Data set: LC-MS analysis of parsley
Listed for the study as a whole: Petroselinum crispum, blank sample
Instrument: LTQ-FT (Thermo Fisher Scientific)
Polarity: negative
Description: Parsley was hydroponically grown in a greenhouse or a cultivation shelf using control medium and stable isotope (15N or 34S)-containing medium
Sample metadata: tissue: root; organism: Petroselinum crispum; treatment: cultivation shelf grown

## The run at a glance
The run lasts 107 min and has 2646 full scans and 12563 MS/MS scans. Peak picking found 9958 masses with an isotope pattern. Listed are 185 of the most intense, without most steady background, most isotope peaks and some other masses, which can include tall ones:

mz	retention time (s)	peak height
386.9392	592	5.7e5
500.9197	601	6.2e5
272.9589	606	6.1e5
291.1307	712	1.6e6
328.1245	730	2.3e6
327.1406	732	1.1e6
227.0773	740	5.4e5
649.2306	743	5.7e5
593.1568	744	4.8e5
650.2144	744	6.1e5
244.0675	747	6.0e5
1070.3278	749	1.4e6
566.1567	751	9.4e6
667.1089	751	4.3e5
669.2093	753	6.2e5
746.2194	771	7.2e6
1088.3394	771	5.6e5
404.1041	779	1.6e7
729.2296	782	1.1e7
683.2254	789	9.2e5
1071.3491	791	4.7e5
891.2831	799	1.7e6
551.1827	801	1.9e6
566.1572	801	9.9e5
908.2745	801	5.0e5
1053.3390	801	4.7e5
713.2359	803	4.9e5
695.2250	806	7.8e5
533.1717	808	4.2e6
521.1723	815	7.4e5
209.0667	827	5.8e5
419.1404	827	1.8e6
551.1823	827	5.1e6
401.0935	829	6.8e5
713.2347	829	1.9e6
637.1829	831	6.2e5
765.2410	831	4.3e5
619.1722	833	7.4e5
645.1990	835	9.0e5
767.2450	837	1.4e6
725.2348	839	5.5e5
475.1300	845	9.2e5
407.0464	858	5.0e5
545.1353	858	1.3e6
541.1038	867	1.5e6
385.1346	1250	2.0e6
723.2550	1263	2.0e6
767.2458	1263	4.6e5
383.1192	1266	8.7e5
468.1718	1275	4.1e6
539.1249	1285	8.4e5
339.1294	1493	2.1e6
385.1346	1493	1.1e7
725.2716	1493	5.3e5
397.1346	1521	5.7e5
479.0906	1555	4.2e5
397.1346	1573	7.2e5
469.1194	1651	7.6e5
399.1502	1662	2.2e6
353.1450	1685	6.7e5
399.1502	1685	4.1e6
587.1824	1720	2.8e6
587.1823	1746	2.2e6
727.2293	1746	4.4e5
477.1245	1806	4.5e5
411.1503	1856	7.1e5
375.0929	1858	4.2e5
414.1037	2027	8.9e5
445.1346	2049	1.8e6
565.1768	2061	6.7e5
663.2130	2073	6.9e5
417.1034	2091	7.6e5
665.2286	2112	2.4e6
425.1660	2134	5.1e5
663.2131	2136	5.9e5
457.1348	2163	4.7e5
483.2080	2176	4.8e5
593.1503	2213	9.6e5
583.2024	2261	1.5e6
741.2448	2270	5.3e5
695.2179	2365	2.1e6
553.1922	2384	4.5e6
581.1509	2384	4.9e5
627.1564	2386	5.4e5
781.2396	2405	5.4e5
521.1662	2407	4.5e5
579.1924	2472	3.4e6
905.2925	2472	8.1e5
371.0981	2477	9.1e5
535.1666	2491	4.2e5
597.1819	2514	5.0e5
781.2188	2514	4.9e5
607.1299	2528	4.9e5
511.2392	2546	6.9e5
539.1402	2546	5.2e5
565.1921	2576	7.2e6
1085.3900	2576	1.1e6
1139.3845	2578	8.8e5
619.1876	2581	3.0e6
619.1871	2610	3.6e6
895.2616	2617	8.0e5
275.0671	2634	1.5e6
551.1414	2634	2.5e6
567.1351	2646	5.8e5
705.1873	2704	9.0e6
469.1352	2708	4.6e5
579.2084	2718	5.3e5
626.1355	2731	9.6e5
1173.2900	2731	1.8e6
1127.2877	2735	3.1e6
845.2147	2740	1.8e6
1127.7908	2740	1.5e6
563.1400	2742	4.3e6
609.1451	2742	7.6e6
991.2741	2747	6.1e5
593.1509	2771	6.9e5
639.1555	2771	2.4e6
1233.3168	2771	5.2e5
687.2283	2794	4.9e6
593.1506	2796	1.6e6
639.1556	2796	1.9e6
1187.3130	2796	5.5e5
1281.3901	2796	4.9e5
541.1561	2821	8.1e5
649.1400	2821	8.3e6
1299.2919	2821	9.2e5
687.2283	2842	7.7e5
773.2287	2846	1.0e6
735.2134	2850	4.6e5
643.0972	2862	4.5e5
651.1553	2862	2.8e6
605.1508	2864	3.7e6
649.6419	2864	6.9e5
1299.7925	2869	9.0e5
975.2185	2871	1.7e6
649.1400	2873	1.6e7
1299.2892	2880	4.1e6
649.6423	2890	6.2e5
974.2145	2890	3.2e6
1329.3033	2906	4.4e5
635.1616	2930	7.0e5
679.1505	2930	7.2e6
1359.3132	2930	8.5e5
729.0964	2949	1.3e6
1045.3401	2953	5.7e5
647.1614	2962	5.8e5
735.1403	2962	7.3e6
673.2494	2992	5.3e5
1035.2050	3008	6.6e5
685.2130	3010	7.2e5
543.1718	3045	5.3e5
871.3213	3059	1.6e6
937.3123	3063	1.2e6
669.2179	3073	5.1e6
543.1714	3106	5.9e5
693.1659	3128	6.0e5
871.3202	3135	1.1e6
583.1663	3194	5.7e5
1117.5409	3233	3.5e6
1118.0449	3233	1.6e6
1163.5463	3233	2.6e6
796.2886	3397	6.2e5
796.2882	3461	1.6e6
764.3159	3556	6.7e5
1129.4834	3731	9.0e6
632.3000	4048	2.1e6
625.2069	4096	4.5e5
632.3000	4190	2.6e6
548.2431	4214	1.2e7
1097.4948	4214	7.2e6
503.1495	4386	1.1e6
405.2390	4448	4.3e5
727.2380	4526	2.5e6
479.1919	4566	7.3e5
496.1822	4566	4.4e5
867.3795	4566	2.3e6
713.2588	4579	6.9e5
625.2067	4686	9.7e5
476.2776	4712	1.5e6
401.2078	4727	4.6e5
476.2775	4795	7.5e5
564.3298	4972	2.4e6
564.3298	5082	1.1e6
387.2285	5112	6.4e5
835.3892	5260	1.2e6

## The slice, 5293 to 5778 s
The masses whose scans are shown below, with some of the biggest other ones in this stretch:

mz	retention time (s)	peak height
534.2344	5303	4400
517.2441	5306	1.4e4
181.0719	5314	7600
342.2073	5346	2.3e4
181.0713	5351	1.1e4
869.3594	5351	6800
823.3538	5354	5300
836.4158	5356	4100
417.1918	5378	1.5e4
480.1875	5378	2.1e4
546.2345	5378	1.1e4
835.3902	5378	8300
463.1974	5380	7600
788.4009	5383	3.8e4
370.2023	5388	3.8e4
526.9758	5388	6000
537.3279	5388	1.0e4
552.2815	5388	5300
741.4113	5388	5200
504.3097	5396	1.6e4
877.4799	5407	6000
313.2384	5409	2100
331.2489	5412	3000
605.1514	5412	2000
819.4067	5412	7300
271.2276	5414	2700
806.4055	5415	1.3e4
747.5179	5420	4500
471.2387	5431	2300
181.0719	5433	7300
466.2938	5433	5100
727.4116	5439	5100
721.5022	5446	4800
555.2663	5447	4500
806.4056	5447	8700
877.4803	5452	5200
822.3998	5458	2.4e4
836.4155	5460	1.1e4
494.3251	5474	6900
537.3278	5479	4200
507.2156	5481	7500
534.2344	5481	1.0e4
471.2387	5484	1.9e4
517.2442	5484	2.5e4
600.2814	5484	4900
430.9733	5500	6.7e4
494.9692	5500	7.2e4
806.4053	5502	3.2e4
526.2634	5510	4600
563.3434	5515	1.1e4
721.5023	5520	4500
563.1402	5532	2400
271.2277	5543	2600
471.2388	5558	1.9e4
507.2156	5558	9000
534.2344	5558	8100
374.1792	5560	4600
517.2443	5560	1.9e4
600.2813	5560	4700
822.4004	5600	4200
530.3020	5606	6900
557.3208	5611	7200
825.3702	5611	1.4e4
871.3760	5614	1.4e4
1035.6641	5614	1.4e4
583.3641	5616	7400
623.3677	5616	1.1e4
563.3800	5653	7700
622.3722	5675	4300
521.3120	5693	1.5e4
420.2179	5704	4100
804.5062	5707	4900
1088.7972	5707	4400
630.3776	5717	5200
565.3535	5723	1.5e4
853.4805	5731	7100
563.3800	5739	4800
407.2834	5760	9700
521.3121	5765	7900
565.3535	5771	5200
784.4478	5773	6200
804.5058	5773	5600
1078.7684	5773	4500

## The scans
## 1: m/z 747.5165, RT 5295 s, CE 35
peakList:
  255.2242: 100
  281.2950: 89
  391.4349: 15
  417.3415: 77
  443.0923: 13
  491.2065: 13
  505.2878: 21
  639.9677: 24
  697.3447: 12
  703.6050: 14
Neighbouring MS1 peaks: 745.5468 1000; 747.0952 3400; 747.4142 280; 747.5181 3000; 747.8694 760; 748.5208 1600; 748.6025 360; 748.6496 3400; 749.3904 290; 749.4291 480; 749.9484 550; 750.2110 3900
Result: Tentative composition C40H76O10P-. This scan alone may not settle the call. Much of the strong signal is not assigned to this ion. The spectrum may be mixed.

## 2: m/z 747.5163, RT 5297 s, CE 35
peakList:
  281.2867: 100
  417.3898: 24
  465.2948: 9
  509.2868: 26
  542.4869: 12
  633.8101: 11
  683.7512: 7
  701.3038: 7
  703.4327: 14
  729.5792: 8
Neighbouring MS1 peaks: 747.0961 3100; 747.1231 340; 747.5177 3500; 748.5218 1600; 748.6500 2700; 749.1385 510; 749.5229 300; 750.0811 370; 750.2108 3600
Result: Tentative composition C40H76O10P-. This scan alone may not settle the call.

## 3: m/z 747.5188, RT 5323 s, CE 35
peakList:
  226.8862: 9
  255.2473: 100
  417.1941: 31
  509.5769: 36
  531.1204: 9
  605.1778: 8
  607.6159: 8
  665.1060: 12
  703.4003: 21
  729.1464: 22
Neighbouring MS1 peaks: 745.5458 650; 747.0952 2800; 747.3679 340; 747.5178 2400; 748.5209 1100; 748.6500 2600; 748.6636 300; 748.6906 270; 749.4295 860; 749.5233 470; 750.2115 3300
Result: Tentative composition C40H76O10P-. Much of the strong signal is not assigned to this ion. The spectrum may be mixed.

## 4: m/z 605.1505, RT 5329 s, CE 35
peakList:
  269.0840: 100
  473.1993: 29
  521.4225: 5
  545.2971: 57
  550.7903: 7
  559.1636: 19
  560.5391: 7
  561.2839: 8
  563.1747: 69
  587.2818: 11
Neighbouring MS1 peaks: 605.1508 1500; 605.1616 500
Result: Tentative composition C28H29O15-. Much of the strong signal is not assigned to this ion.

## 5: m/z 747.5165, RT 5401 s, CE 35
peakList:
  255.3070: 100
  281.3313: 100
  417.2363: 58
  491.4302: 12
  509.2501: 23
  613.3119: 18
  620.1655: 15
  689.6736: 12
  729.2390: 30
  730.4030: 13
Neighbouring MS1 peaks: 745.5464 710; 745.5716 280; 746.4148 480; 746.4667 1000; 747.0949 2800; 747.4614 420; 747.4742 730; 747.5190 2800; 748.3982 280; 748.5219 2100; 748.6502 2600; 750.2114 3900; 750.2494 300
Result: Tentative composition C40H76O10P-. Much of the strong signal is not assigned to this ion. The spectrum may be mixed.

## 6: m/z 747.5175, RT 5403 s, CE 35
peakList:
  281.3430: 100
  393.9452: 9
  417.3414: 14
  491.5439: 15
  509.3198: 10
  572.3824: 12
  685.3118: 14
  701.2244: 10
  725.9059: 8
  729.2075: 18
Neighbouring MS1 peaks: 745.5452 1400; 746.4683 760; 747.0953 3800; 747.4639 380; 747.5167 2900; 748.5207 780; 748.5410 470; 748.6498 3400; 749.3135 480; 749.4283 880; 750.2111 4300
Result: Tentative composition C40H76O10P-. Much of the strong signal is not assigned to this ion. The spectrum may be mixed.

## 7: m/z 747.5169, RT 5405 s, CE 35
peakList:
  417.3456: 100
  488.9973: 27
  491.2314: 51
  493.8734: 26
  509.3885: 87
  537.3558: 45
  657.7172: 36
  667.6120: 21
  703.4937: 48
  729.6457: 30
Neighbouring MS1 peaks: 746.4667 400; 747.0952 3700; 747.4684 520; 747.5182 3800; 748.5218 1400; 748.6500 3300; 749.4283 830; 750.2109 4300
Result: Tentative composition C40H76O10P-. This scan alone may not settle the call. The spectrum may be mixed.

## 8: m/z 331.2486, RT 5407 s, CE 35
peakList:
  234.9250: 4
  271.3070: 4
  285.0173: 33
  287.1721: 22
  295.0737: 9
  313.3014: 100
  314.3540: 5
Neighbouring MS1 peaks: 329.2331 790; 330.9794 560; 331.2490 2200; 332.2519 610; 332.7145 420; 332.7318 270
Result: Tentative composition C18H35O5-. This ion alone may not settle the call. Much of the strong signal is not assigned to this ion.

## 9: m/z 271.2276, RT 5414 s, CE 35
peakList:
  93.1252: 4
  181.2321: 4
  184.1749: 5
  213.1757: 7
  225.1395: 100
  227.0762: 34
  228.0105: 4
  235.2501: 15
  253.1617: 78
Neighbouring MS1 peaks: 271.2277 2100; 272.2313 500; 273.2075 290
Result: Tentative composition C16H31O3-. Much of the strong signal is not assigned to this ion.

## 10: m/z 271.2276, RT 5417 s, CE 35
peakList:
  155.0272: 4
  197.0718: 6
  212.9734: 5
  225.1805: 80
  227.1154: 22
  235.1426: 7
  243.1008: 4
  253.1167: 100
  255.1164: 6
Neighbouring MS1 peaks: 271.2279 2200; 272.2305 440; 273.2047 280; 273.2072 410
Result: Tentative composition C16H31O3-. Much of the strong signal is not assigned to this ion.

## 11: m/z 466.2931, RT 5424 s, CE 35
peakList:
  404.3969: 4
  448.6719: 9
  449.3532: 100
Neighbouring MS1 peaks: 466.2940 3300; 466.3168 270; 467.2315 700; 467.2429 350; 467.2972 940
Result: Tentative composition C22H45NO7P-. Much of the strong signal is not assigned to this ion.

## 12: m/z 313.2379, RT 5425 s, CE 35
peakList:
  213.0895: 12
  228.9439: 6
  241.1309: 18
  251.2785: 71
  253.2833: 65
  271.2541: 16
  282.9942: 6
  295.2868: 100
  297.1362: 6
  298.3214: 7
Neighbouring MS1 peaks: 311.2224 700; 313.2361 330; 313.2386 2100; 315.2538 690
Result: Tentative composition C18H33O4-. Much of the strong signal is not assigned to this ion.

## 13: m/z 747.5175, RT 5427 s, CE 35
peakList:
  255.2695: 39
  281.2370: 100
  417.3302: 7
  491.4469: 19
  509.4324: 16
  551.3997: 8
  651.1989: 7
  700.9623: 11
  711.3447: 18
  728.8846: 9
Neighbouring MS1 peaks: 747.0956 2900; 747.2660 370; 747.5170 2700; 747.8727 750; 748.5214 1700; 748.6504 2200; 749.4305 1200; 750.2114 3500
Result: Tentative composition C40H76O10P-. This scan alone may not settle the call. Much of the strong signal is not assigned to this ion. The spectrum may be mixed.

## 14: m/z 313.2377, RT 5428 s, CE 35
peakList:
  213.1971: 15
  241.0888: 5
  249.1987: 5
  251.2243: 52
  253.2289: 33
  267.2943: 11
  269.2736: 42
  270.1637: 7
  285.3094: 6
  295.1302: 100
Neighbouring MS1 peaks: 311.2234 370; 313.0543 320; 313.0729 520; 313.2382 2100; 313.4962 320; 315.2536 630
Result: Tentative composition C18H33O4-. Much of the strong signal is not assigned to this ion.

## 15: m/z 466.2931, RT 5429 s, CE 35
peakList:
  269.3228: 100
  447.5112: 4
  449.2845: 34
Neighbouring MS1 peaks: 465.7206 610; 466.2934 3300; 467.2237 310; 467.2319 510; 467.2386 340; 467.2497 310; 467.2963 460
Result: Tentative composition C22H45NO7P-. This scan alone may not settle the call.

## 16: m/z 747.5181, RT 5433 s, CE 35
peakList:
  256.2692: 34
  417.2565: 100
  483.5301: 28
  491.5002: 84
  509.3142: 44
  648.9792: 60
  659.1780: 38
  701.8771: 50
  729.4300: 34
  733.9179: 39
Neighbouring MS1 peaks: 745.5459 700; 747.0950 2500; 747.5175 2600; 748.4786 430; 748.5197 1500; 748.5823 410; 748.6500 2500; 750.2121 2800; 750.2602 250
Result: Tentative composition C40H76O10P-. Much of the strong signal is not assigned to this ion.

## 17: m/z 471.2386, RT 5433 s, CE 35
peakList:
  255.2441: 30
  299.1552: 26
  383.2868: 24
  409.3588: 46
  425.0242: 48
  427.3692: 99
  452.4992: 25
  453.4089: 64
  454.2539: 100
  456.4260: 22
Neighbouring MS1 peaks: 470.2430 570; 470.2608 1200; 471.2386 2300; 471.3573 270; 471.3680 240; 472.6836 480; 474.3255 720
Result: Tentative composition C27H35O7-. Much of the strong signal is not assigned to this ion.

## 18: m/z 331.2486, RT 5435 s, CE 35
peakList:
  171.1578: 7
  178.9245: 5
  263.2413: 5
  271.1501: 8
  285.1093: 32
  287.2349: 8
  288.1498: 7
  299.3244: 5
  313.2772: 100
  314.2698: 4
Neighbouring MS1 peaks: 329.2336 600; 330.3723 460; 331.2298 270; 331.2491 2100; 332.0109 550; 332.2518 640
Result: Tentative composition C18H35O5-. This ion alone may not settle the call. Much of the strong signal is not assigned to this ion.

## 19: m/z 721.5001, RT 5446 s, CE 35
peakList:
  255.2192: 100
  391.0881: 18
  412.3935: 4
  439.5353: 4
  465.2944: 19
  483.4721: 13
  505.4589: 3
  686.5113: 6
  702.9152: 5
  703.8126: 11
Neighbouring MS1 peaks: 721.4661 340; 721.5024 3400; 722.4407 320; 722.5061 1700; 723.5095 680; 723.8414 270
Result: Tentative composition C38H74O10P-. This scan alone may not settle the call. Much of the strong signal is not assigned to this ion.

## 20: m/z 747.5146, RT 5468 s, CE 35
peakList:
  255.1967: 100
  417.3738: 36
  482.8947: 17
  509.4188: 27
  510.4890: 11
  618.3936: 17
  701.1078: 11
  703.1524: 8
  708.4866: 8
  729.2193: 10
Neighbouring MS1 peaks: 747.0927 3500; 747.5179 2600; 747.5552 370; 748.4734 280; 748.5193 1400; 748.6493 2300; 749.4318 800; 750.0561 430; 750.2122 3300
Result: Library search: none. Candidate ion formulas, none certain: C42H71N2O9- 0.16. The spectrum may be mixed.

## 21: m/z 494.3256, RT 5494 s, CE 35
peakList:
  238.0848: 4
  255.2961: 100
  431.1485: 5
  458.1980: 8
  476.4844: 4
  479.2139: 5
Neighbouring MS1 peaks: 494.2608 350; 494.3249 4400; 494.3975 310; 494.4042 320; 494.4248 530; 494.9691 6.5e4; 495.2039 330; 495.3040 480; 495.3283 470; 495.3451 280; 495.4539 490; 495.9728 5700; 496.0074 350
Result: Tentative composition C24H49NO7P-. Much of the strong signal is not assigned to this ion. The spectrum may be mixed.

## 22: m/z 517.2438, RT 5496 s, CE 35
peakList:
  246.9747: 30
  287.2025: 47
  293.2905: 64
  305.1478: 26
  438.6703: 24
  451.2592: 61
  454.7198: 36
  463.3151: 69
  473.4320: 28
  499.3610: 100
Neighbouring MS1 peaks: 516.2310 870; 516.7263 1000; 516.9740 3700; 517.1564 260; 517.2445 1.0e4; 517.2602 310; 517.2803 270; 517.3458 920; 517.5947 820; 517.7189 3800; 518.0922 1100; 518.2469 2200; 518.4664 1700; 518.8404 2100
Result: Tentative composition C28H37O9-. This ion alone may not settle the call. Much of the strong signal is not assigned to this ion. The spectrum may be mixed.

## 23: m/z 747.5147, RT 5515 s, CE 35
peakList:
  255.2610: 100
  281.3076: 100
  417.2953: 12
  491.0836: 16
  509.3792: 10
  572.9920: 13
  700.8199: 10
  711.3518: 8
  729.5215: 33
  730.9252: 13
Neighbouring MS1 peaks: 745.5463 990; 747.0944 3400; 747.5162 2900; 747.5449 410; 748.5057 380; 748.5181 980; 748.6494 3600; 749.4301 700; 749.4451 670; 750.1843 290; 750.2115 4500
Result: Tentative composition C40H76O10P-. This scan alone may not settle the call. Much of the strong signal is not assigned to this ion. The spectrum may be mixed.

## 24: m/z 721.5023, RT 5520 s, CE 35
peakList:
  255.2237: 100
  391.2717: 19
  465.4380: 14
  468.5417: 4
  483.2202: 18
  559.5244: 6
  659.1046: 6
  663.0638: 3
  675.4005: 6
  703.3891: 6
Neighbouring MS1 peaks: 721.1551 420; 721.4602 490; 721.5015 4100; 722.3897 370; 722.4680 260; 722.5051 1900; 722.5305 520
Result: Tentative composition C38H74O10P-.
Annotated peaks: 559.5244 C34H72O3P- loss of C4H2O7 | 391.2717 C20H39O7-

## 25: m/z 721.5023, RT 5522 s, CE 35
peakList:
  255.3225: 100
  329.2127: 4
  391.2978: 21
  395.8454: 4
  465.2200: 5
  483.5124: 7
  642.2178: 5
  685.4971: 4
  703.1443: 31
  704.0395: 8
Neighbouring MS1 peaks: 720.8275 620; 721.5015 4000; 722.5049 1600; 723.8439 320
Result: Tentative composition C38H74O10P-. Much of the strong signal is not assigned to this ion.

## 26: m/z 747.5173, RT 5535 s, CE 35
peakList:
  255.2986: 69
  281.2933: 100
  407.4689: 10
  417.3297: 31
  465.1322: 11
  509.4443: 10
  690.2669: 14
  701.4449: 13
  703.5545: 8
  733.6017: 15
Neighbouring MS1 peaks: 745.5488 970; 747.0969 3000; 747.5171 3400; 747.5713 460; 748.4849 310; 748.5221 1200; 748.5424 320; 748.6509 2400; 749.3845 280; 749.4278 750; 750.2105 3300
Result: Tentative composition C40H76O10P-. Much of the strong signal is not assigned to this ion. The spectrum may be mixed.

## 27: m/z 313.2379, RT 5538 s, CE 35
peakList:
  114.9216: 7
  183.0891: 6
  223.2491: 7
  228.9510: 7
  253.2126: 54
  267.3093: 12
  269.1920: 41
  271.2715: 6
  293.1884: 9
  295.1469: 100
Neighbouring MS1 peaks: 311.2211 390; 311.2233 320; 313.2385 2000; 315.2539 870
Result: Tentative composition C18H33O4-. Much of the strong signal is not assigned to this ion.

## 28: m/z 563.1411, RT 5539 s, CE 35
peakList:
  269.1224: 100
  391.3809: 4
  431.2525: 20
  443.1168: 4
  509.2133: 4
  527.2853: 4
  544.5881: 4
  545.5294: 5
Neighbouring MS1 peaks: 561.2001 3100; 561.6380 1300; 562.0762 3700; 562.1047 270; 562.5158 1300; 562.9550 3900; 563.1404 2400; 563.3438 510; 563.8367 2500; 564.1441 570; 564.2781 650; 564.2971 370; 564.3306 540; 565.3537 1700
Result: Tentative composition C26H27O14-. This scan alone may not settle the call. The spectrum may be mixed.

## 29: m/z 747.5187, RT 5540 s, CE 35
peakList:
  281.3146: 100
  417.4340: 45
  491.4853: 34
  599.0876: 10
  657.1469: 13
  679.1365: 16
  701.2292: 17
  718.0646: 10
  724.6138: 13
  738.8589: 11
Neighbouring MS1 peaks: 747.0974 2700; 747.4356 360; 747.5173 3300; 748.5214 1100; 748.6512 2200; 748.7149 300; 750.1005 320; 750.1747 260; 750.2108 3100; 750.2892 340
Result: Tentative composition C40H76O10P-. Much of the strong signal is not assigned to this ion.

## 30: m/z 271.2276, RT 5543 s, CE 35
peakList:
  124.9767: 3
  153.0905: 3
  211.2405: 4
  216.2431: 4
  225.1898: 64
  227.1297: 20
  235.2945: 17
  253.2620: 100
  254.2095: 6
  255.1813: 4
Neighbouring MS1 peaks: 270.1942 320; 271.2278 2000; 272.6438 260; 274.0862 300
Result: Tentative composition C16H31O3-. Much of the strong signal is not assigned to this ion.

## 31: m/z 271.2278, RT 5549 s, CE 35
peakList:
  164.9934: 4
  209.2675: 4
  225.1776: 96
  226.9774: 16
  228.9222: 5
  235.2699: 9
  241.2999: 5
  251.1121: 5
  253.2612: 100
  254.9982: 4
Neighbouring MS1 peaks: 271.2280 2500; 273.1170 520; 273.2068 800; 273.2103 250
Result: Tentative composition C16H31O3-. Much of the strong signal is not assigned to this ion.

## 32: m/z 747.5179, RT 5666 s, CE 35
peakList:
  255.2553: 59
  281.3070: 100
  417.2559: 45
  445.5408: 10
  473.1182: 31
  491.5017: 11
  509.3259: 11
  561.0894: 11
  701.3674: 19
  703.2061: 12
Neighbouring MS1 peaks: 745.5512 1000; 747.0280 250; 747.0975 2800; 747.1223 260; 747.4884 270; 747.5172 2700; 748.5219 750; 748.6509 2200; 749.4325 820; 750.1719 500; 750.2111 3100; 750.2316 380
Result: Tentative composition C40H76O10P-. Much of the strong signal is not assigned to this ion. The spectrum may be mixed.

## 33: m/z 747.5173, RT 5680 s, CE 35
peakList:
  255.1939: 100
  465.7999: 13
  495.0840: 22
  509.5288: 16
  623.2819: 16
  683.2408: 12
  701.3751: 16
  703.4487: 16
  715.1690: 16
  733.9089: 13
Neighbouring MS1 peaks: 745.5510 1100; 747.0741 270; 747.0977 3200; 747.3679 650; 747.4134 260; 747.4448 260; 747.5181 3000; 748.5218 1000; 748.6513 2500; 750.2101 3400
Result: Tentative composition C40H76O10P-. Much of the strong signal is not assigned to this ion. The spectrum may be mixed.

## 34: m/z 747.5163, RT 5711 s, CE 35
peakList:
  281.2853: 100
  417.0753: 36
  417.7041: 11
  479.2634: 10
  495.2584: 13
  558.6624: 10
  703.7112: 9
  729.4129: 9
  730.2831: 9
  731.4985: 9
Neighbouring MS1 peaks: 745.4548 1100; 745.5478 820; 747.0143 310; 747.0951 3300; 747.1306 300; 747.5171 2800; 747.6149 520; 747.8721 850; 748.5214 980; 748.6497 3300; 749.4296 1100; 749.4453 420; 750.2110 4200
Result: Tentative composition C40H76O10P-. The spectrum may be mixed.
Annotated peaks: 281.2853 C19H37O-

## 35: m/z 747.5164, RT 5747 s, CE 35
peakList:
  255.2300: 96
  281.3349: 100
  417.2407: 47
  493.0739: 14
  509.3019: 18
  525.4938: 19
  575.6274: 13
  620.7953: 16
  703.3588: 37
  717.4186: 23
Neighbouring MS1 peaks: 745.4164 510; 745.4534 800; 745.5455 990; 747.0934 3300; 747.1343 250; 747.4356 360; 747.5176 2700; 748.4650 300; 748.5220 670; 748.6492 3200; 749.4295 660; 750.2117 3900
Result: Tentative composition C40H76O10P-. Much of the strong signal is not assigned to this ion. The spectrum may be mixed.

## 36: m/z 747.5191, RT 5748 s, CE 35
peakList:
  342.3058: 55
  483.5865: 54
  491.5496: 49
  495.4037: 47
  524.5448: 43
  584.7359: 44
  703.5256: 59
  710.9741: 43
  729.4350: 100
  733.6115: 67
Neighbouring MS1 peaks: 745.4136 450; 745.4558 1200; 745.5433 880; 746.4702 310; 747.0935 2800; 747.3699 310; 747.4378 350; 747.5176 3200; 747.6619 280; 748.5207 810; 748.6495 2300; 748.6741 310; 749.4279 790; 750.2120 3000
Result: Tentative composition C40H76O10P-. This scan alone may not settle the call. The spectrum may be mixed.

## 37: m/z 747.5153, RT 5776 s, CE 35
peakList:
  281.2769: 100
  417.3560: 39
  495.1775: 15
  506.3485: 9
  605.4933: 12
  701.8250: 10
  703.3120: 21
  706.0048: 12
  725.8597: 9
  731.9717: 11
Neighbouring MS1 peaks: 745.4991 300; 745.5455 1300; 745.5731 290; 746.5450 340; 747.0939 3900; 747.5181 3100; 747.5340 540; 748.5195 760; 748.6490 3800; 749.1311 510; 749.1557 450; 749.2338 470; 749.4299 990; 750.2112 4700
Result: Tentative composition C40H76O10P-. This scan alone may not settle the call. Much of the strong signal is not assigned to this ion. The spectrum may be mixed.

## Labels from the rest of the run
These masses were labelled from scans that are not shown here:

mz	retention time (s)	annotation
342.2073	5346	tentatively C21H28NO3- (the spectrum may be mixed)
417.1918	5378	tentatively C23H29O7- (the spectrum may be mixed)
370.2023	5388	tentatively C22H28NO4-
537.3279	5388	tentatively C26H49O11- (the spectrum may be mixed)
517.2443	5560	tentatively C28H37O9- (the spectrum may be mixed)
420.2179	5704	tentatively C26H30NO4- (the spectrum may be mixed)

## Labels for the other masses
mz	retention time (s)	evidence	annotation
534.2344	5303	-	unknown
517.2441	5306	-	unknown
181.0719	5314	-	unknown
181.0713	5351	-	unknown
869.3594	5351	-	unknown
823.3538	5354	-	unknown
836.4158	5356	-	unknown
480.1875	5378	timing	probably [M+NO3]- of the molecule that gives 417.1918 (tentatively C23H30O7)
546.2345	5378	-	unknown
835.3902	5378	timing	probably [2M-H]- of the molecule that gives 417.1918 (tentatively C23H30O7)
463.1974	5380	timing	probably [M+HCOO]- of the molecule that gives 417.1918 (tentatively C23H30O7)
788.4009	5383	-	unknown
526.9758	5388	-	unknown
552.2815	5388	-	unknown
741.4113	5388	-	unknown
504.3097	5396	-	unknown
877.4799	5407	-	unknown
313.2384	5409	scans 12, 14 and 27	tentatively C18H33O4- (the spectrum may be mixed)
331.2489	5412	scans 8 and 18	tentatively C18H35O5- (the spectrum may be mixed)
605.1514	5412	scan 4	tentatively C28H29O15- (the spectrum may be mixed)
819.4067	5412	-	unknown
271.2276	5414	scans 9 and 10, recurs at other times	tentatively C16H31O3- (the spectrum may be mixed) (perhaps background, or a peak's tail)
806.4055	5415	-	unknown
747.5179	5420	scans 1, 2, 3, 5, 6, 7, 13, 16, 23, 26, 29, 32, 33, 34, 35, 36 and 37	tentatively C40H76O10P- (the spectrum may be mixed)
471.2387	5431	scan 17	tentatively C27H35O7- (the spectrum may be mixed)
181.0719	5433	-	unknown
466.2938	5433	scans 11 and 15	tentatively C22H45NO7P- (the spectrum may be mixed)
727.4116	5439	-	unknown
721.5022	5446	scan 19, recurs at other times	tentatively C38H74O10P- (the spectrum may be mixed) (perhaps background, or a peak's tail)
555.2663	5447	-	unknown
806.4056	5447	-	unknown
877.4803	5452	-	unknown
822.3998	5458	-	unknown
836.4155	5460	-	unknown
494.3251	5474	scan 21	tentatively C24H49NO7P- (the spectrum may be mixed)
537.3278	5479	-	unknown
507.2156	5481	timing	probably [M+Cl]- of the molecule that gives 517.2442 (tentatively C27H36O7)
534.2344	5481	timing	probably [M+NO3]- of the molecule that gives 517.2442 (tentatively C27H36O7)
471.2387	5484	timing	probably [M-H]- of the molecule that gives 517.2442 (tentatively C27H36O7)
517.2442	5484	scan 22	tentatively C28H37O9- (the spectrum may be mixed), which with 471.2387, 507.2156 and 534.2344 fits [M+HCOO]- of C27H36O7
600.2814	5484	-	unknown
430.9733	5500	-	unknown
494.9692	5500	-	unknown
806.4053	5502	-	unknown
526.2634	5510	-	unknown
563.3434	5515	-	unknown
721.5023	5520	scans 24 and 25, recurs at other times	tentatively C38H74O10P- (perhaps background, or a peak's tail)
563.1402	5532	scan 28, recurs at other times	tentatively C26H27O14- (the spectrum may be mixed) (perhaps background, or a peak's tail)
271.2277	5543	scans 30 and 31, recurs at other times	tentatively C16H31O3- (the spectrum may be mixed) (perhaps background, or a peak's tail)
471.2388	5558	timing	probably [M-H]- of the molecule that gives 517.2443 (tentatively C27H36O7)
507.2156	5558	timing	probably [M+Cl]- of the molecule that gives 517.2443 (tentatively C27H36O7)
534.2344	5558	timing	probably [M+NO3]- of the molecule that gives 517.2443 (tentatively C27H36O7)
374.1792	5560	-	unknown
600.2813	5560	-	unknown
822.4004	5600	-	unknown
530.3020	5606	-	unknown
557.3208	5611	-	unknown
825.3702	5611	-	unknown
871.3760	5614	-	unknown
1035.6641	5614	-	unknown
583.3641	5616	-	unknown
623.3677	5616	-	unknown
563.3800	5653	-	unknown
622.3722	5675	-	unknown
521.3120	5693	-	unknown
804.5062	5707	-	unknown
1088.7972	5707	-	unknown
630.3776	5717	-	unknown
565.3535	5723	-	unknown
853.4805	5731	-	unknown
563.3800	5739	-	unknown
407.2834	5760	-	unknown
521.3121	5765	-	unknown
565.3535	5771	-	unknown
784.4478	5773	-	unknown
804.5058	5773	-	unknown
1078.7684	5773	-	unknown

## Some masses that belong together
- At 5378 s, 4 masses probably come from one molecule, C23H30O7: 417.1918 [M-H]-, 463.1974 [M+HCOO]-, 480.1875 [M+NO3]- and 835.3902 [2M-H]-.
- At 5484 s, 4 masses probably come from one molecule, C27H36O7: 517.2442 [M+HCOO]-, 471.2387 [M-H]-, 507.2156 [M+Cl]- and 534.2344 [M+NO3]-.
- At 5560 s, 4 masses probably come from one molecule, C27H36O7: 517.2443 [M+HCOO]-, 471.2388 [M-H]-, 507.2156 [M+Cl]- and 534.2344 [M+NO3]-.